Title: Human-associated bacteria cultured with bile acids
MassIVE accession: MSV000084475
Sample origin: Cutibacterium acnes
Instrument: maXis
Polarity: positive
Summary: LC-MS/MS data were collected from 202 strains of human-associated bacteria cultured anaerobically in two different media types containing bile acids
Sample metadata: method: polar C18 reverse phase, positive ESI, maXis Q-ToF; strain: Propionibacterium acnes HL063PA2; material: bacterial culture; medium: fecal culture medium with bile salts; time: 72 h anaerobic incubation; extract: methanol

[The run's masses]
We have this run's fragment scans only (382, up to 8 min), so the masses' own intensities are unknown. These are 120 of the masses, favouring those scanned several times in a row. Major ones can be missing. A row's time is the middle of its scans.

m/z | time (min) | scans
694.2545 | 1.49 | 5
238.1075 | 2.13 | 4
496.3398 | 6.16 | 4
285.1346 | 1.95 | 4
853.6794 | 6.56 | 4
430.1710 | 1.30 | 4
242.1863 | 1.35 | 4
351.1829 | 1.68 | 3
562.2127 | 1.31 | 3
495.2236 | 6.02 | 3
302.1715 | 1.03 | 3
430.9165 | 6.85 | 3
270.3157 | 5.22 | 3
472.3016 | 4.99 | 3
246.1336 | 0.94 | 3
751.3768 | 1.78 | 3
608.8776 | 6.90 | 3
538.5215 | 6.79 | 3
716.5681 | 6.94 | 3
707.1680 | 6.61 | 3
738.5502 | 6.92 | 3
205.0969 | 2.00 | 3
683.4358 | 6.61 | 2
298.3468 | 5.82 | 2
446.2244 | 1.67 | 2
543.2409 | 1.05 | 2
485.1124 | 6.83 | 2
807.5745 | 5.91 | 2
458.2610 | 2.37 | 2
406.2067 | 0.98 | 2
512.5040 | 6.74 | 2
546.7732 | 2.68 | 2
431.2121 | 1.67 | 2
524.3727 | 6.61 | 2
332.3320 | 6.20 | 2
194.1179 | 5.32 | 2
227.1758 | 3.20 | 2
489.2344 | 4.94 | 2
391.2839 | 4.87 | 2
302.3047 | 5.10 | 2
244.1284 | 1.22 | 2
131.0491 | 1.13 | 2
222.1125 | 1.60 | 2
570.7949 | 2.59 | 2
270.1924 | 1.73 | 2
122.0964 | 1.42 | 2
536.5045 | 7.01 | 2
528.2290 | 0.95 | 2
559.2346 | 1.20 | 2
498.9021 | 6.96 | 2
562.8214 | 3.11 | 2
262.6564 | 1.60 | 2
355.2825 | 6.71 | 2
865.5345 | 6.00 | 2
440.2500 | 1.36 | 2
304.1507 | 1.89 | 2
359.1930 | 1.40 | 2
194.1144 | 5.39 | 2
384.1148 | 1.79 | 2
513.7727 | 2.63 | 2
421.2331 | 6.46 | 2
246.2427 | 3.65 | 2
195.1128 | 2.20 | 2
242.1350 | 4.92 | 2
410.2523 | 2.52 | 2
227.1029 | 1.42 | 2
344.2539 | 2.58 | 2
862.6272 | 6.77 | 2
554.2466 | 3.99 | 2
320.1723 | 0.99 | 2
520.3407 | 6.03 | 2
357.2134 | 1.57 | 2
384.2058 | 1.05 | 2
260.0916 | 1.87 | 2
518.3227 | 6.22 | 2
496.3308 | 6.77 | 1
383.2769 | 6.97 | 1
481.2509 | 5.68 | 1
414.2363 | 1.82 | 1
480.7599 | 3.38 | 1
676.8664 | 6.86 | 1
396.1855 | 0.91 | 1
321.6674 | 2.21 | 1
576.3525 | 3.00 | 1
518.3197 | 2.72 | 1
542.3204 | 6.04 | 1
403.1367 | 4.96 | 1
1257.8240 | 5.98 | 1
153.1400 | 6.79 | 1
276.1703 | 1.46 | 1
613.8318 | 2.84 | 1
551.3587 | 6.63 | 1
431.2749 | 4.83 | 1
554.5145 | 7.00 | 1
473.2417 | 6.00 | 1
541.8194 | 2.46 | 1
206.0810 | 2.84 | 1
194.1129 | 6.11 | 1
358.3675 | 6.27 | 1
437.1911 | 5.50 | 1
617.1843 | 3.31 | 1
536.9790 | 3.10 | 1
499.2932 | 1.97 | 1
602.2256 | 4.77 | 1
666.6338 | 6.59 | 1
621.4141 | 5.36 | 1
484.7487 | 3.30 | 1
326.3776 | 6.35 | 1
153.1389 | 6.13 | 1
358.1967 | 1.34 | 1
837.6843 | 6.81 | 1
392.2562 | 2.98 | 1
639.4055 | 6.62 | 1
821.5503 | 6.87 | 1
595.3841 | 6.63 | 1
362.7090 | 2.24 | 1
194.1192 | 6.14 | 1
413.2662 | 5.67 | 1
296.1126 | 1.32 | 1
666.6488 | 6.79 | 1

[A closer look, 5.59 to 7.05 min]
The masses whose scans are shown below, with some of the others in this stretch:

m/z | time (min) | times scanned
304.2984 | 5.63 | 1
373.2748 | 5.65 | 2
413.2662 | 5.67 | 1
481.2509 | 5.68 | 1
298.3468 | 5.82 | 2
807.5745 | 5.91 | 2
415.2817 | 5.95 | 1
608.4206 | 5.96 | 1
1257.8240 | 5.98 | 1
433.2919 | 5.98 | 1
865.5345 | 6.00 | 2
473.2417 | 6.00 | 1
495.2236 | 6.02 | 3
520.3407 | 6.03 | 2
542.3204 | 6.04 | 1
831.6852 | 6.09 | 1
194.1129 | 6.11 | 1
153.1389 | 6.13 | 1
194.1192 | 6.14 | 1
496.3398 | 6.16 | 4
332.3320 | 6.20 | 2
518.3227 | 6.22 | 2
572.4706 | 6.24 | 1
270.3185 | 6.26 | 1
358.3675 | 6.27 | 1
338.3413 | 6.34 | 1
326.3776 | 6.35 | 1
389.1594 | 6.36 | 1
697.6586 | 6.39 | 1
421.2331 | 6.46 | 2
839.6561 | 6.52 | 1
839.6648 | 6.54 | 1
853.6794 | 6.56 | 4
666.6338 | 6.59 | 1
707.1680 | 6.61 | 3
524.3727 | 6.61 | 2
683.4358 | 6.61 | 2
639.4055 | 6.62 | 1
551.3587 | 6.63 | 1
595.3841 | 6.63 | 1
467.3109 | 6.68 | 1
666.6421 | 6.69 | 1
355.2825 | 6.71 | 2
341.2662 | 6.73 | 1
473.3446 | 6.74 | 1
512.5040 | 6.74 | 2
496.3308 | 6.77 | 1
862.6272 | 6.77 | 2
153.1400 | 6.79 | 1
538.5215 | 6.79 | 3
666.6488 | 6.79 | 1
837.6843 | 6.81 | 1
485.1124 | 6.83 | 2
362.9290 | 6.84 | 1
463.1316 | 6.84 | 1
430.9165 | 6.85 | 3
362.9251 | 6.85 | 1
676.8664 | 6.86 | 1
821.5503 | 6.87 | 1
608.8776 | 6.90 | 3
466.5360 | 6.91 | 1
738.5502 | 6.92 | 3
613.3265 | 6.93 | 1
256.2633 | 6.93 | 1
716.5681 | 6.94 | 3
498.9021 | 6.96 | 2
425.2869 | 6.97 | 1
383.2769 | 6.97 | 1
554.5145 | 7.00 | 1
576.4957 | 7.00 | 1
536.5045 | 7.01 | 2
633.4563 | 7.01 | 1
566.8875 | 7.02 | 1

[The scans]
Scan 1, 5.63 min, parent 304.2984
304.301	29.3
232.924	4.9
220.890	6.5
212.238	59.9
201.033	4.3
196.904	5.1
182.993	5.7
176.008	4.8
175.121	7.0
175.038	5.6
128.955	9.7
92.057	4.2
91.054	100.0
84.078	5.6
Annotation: [M]+ of C21H38N; probably Benzododecinium, CCCCCCCCCCCC[N+](C)(C)Cc1ccccc1 or a near isomer. Class: Benzene and substituted derivatives. This scan alone may not settle the call.
Annotated peaks: m/z 91.054 C7H7+; m/z 212.238 C14H30N+ (loss of C7H8); m/z 304.301 precursor

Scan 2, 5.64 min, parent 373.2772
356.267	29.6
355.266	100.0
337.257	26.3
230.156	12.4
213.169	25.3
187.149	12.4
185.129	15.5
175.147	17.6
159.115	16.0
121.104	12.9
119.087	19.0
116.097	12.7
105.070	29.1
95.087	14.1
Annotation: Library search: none. Ranked ion formulas (unconfirmed): C21H41O3S+, score 0.50. Under C21H41O3S+: fragments: 355.266 C21H39O2S+, 337.257 C21H37OS+, 187.149 C14H19+, 175.147 C13H19+, 105.070 C8H9+. Mass differences fit H2O to 355.266, 2 H2O to 337.257.

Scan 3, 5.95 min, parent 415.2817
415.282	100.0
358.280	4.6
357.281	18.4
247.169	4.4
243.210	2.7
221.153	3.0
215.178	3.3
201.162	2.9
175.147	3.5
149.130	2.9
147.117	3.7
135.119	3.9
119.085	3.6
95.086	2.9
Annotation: Ion formula C24H40NaO4+; adduct and structure open. Class: Steroids and steroid derivatives.
Annotated peaks: m/z 95.086 C7H11+; m/z 119.085 C9H11+; m/z 147.117 C11H15+; m/z 175.147 C13H19+; m/z 221.153 C14H21O2+; m/z 243.210 C18H27+; m/z 247.169 C16H23O2+; m/z 415.282 precursor

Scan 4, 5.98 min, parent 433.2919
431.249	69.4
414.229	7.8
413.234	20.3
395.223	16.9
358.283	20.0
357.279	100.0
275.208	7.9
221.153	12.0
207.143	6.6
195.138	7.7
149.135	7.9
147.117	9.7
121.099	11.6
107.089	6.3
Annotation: Tentative composition C24H42NaO5+. This ion alone may not settle the call.

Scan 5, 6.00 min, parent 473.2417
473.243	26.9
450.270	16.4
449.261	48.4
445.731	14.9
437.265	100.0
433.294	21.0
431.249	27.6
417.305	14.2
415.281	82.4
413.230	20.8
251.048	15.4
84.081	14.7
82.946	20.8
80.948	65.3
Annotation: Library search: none. No confident formula. Mass differences fit HCl to 437.265. By mass alone: 84.081 C5H10N+.

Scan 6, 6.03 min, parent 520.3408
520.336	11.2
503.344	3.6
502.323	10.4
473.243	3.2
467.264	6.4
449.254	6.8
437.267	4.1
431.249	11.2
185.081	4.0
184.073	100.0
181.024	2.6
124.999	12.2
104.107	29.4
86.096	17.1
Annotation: Level 3: LPC 18:2 | C26H50NO7P | [M+H]+. The chain is known only by its carbons and double bonds.
Annotated peaks: m/z 86.096 C5H12N+; m/z 104.107 C5H14NO+; m/z 184.073 C5H15NO4P+; m/z 185.081 C9H13O4+; m/z 437.267 C21H42O7P+ (loss of C5H9N); m/z 520.336 precursor

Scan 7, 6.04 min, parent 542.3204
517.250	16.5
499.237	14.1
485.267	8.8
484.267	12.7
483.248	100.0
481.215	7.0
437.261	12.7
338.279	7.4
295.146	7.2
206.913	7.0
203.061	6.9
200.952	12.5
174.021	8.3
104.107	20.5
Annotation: Elutes with scan 6, and the two masses fit one molecule, C26H50NO7P, as [M+H]+ there and [M+Na]+ here. A weak lead: LPC 18:2, C26H50NO7P, [M+Na]+.
Annotated peaks: m/z 104.107 C5H14NO+; m/z 483.248 C23H41NaO7P+ (loss of C3H9N)

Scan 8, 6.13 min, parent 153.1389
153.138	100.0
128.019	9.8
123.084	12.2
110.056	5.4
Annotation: Tentative composition C9H17N2+.

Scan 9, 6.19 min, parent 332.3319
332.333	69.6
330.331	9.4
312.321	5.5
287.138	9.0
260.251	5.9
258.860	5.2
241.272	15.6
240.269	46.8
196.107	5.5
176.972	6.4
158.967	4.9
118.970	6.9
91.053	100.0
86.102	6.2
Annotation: [M]+ of C23H42N; probably Benzyl-dimethyl-tetradecylammonium, CCCCCCCCCCCCCC[N+](C)(C)Cc1ccccc1 or a near isomer. Class: Benzene and substituted derivatives. This scan alone may not settle the call.
Chance of each structure for C23H42N [M]+: Benzyl-dimethyl-tetradecylammonium, CCCCCCCCCCCCCC[N+](C)(C)Cc1ccccc1 0.35; benzyl-dodecyl-methyl-propylazanium, CCCCCCCCCCCC[N+](C)(CCC)Cc1ccccc1 0.03; something else 0.62
Annotated peaks: m/z 91.053 C7H7+; m/z 240.269 C16H34N+ (loss of C7H8)

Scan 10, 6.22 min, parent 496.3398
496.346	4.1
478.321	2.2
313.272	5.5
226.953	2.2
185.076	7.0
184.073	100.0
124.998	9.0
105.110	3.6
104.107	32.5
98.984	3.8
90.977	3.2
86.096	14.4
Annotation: [M+H]+ of LPC 16:0, C24H50NO7P (rule-based lipid annotation). The spectrum gives chain length, not branching or attachment site.
Annotated peaks: m/z 86.096 C5H12N+; m/z 104.107 C5H14NO+; m/z 184.073 C5H15NO4P+; m/z 313.272 C19H37O3+

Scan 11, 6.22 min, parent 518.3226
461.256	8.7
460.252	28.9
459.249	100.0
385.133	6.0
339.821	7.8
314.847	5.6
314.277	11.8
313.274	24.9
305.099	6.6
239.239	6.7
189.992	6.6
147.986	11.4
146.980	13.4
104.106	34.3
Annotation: Elutes with scan 10, and together they fit one molecule, C24H50NO7P, as [M+H]+ there and [M+Na]+ here. That would make the ion C24H50NNaO7P+.
Annotated peaks: m/z 313.274 C19H37O3+; m/z 459.249 C21H41NaO7P+ (loss of C3H9N)

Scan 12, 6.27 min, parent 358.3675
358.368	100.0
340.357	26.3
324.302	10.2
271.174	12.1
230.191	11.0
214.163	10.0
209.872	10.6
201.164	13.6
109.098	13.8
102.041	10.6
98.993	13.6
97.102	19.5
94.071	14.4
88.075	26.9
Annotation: Tentative composition C22H48NO2+.

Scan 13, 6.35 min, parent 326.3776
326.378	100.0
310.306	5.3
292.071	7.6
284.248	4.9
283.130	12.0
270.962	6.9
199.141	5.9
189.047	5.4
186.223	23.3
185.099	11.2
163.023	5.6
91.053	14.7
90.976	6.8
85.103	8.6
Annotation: Ion formula C22H48N+; adduct and structure open. This scan alone may not settle the call.

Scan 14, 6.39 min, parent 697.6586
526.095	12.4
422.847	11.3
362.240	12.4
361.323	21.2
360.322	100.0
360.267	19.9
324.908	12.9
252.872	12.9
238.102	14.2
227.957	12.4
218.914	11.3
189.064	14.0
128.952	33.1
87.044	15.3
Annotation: Ion formula C44H86N2NaO2+; adduct and structure open. This scan alone may not settle the call. Some main peaks are unassigned, so the spectrum may be mixed.

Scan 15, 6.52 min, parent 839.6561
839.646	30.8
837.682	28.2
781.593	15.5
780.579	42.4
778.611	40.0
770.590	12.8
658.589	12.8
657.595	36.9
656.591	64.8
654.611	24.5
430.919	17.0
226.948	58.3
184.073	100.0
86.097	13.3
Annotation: Tentative composition C46H93N2NaO7P+.
Annotated peaks: m/z 86.097 C5H12N+; m/z 778.611 C44H86NNaO6P+ (loss of C2H7NO)

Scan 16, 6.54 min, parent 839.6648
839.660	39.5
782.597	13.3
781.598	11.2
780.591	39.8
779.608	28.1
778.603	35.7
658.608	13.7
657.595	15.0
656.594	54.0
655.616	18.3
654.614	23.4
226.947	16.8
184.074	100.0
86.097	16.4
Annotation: Tentative composition C46H93N2NaO7P+.
Annotated peaks: m/z 779.608 C43H85N2NaO6P+ (loss of C3H8O); m/z 780.591 C43H84NNaO7P+ (loss of C3H9N); m/z 839.660 precursor

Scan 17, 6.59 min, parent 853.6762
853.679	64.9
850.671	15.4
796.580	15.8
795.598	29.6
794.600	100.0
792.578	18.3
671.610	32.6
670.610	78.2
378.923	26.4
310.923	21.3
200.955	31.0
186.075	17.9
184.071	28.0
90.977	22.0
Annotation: Likely formula C47H95N2O7P ([M+Na]+, ion C47H95N2NaO7P+). Class: Sphingolipids.
Annotated peaks: m/z 186.075 C6H13NNaO4+; m/z 794.600 C44H86NNaO7P+ (loss of C3H9N); m/z 795.598 C43H85N2NaO7P+ (loss of C4H10)

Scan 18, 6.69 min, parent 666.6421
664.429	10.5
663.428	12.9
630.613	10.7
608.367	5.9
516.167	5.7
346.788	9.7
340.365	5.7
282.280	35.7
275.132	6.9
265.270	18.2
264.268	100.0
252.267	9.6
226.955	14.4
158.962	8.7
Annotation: Likely the lipid Cer 42:1;O3 (C42H83NO4, [M+H]+).
Annotated peaks: m/z 252.267 C17H34N+; m/z 264.268 C18H34N+; m/z 282.280 C18H36NO+

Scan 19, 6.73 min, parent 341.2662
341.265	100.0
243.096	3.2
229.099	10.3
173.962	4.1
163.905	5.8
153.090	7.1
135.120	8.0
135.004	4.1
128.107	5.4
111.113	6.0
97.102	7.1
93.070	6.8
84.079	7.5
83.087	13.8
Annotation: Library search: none. No confident formula. By mass alone: 128.107 C7H14NO+, 97.102 C7H13+, 93.070 C7H9+.

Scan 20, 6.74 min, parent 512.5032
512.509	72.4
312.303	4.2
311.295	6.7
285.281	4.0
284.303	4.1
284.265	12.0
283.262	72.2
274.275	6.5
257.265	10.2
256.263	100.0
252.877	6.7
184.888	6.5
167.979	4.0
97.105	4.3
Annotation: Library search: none. Ranked ion formulas (unconfirmed): C32H66NO3+, score 0.67. Under C32H66NO3+: assigned ions: 311.295 C20H39O2+, 283.262 C18H35O2+, 274.275 C16H36NO2+, 256.263 C16H34NO+.

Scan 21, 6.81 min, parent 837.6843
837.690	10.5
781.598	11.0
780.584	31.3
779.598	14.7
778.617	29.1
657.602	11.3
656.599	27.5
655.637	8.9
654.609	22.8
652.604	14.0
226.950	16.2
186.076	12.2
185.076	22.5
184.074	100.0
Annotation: Tentative composition C47H95N2NaO6P+.

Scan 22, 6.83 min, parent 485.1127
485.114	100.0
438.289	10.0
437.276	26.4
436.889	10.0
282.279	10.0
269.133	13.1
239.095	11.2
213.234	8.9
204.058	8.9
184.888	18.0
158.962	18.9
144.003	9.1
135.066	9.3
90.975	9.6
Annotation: Ion formula C23H21F3N2NaO3S+; adduct and structure open. This ion alone may not settle the call.

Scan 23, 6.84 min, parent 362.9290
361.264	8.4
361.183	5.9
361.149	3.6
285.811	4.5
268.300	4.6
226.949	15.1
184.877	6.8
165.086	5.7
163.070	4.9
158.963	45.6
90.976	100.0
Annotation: Reads as salt cluster ion.

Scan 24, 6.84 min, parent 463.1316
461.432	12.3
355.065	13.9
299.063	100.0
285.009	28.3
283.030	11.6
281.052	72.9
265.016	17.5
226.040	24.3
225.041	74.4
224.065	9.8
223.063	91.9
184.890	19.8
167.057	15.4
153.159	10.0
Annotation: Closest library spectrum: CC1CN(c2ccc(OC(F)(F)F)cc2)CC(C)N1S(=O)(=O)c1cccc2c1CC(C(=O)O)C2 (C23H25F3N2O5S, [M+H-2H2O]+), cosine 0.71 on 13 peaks; too weak to name it. No confident formula.

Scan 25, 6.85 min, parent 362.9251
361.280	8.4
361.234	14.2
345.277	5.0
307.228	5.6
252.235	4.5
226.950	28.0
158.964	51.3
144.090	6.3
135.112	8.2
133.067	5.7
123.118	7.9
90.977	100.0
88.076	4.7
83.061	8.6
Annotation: Reads as salt cluster ion.

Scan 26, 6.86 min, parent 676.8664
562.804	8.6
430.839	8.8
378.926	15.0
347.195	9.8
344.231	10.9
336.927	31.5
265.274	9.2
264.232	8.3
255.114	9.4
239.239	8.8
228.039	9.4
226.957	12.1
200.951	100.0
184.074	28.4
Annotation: Reads as inorganic or metal-containing ion. This scan alone may not settle the call.

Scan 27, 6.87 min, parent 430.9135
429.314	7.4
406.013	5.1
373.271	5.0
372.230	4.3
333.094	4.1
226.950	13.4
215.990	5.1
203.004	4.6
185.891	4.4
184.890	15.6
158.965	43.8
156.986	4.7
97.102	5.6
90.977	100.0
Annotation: Reads as salt cluster ion.

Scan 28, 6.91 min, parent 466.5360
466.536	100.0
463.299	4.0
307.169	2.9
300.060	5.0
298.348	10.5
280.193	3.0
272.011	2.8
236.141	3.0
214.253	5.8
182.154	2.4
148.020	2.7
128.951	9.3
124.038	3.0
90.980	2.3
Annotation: Tentative composition C32H68N+.

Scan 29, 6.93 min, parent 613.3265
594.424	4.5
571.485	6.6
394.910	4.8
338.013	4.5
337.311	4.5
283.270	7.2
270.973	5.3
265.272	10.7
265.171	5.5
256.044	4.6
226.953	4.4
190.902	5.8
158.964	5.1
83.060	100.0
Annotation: Tentative composition C34H37N12+.
Annotated peaks: m/z 83.060 C4H7N2+; m/z 265.171 C18H21N2+

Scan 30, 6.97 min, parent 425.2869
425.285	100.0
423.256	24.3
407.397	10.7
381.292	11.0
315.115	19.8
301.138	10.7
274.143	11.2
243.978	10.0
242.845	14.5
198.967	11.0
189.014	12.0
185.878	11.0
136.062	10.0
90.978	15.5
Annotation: Tentative composition C22H42NaO6+. This scan alone may not settle the call.

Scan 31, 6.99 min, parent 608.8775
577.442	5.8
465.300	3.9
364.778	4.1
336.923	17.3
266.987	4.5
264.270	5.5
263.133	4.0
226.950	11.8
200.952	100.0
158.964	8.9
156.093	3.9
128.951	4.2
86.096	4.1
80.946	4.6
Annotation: Reads as inorganic or metal-containing ion. This scan alone may not settle the call.

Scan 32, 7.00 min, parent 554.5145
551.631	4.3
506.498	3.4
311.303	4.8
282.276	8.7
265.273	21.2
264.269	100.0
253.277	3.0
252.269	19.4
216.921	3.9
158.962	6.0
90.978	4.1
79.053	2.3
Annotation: A weak lead: Cer 34:1;O3, C34H67NO4, [M+H]+. This scan alone may not settle the call.
Annotated peaks: m/z 252.269 C17H34N+; m/z 264.269 C18H34N+

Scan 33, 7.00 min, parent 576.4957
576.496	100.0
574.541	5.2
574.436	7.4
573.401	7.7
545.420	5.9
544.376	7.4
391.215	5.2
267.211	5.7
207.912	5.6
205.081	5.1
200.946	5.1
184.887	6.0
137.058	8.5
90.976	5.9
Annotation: Comes out with scan 32, and together they fit one molecule, C34H67NO4, as [M+H]+ there and [M+Na]+ here. So this ion is probably C34H67NNaO4+.

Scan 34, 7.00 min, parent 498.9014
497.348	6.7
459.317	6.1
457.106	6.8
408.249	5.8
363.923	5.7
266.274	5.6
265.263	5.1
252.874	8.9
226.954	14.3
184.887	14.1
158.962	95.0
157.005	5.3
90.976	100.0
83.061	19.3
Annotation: Reads as salt cluster ion.

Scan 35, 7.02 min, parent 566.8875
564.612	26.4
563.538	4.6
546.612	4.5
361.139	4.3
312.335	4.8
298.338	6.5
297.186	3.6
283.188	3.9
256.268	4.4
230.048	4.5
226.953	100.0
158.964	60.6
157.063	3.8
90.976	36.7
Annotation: Reads as salt cluster ion.

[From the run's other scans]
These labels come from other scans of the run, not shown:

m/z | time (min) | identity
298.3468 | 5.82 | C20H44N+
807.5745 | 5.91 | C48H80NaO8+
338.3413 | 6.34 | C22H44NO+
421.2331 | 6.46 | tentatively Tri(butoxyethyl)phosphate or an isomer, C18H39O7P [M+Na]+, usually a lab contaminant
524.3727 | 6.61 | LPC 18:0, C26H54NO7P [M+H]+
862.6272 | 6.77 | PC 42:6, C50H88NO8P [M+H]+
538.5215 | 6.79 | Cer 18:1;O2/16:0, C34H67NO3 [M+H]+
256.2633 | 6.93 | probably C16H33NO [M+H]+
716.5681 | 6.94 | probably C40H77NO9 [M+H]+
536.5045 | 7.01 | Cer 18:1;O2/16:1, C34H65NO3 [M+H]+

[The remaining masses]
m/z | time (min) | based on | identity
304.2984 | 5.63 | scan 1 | likely Benzododecinium or an isomer, C21H38N [M]+, usually a lab contaminant
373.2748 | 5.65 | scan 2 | unknown
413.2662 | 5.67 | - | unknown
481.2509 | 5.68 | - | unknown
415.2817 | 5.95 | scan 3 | C24H40NaO4+
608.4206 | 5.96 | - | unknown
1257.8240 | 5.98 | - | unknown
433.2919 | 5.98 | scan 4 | tentatively C24H42NaO5+
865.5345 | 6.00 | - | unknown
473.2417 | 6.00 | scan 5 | unknown
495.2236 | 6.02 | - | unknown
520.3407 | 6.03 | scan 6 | LPC 18:2, C26H50NO7P [M+H]+
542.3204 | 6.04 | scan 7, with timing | probably [M+Na]+ of the molecule that gives 520.3407 (LPC 18:2)
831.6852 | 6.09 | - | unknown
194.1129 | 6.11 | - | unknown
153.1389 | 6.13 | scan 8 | tentatively C9H17N2+
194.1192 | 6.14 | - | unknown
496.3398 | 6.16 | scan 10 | LPC 16:0, C24H50NO7P [M+H]+
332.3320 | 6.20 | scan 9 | likely Benzyl-dimethyl-tetradecylammonium or an isomer, C23H42N [M]+, usually a lab contaminant
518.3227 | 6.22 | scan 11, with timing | probably [M+Na]+ of the molecule that gives 496.3398 (LPC 16:0)
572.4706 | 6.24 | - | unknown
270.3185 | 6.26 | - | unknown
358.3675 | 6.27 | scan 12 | tentatively C22H48NO2+
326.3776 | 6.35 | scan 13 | probably C22H48N+
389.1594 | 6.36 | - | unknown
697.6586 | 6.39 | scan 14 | probably C44H86N2NaO2+ (the spectrum may be mixed)
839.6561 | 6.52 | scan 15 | tentatively C46H93N2NaO7P+
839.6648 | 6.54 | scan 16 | tentatively C46H93N2NaO7P+
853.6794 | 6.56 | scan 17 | probably C47H95N2O7P [M+Na]+
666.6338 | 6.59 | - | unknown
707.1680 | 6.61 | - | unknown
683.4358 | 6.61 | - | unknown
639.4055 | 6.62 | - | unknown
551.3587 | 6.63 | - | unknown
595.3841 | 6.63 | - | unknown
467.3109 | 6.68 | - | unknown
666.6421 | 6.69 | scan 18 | likely Cer 42:1;O3, C42H83NO4 [M+H]+
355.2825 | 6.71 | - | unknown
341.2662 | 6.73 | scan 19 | unknown
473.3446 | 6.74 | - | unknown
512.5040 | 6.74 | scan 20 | unknown
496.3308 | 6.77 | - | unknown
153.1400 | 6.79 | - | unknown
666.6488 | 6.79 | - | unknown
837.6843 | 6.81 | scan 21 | tentatively C47H95N2NaO6P+
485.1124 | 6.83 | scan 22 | probably C23H21F3N2NaO3S+
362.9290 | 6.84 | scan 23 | probably a salt cluster ion
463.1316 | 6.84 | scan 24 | unknown
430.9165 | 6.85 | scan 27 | probably a salt cluster ion
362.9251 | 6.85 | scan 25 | probably a salt cluster ion
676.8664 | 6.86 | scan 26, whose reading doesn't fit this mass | unknown
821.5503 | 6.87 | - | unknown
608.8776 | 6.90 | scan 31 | probably an inorganic or metal-containing ion
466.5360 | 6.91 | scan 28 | tentatively C32H68N+
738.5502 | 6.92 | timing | probably [M+Na]+ of the molecule that gives 716.5681 (C40H77NO9)
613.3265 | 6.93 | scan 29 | tentatively C34H37N12+
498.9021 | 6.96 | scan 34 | probably a salt cluster ion
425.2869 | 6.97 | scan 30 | tentatively C22H42NaO6+
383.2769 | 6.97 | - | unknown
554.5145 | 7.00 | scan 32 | tentatively Cer 34:1;O3, C34H67NO4 [M+H]+
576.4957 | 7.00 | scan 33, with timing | probably [M+Na]+ of the molecule that gives 554.5145 (tentatively Cer 34:1;O3)
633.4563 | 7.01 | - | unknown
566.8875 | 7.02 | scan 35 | probably a salt cluster ion

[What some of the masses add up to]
- At 6.03 min, 2 masses probably come from one molecule, LPC 18:2 (C26H50NO7P): 520.3407 [M+H]+ and 542.3204 [M+Na]+.
- At 6.16 min, 2 masses probably come from one molecule, LPC 16:0 (C24H50NO7P): 496.3398 [M+H]+ and 518.3227 [M+Na]+.
- At 6.94 min, 2 masses probably come from one molecule, C40H77NO9: 716.5681 [M+H]+ and 738.5502 [M+Na]+.
- At 7.00 min, 2 masses probably come from one molecule, tentatively Cer 34:1;O3 (C34H67NO4): 554.5145 [M+H]+ and 576.4957 [M+Na]+.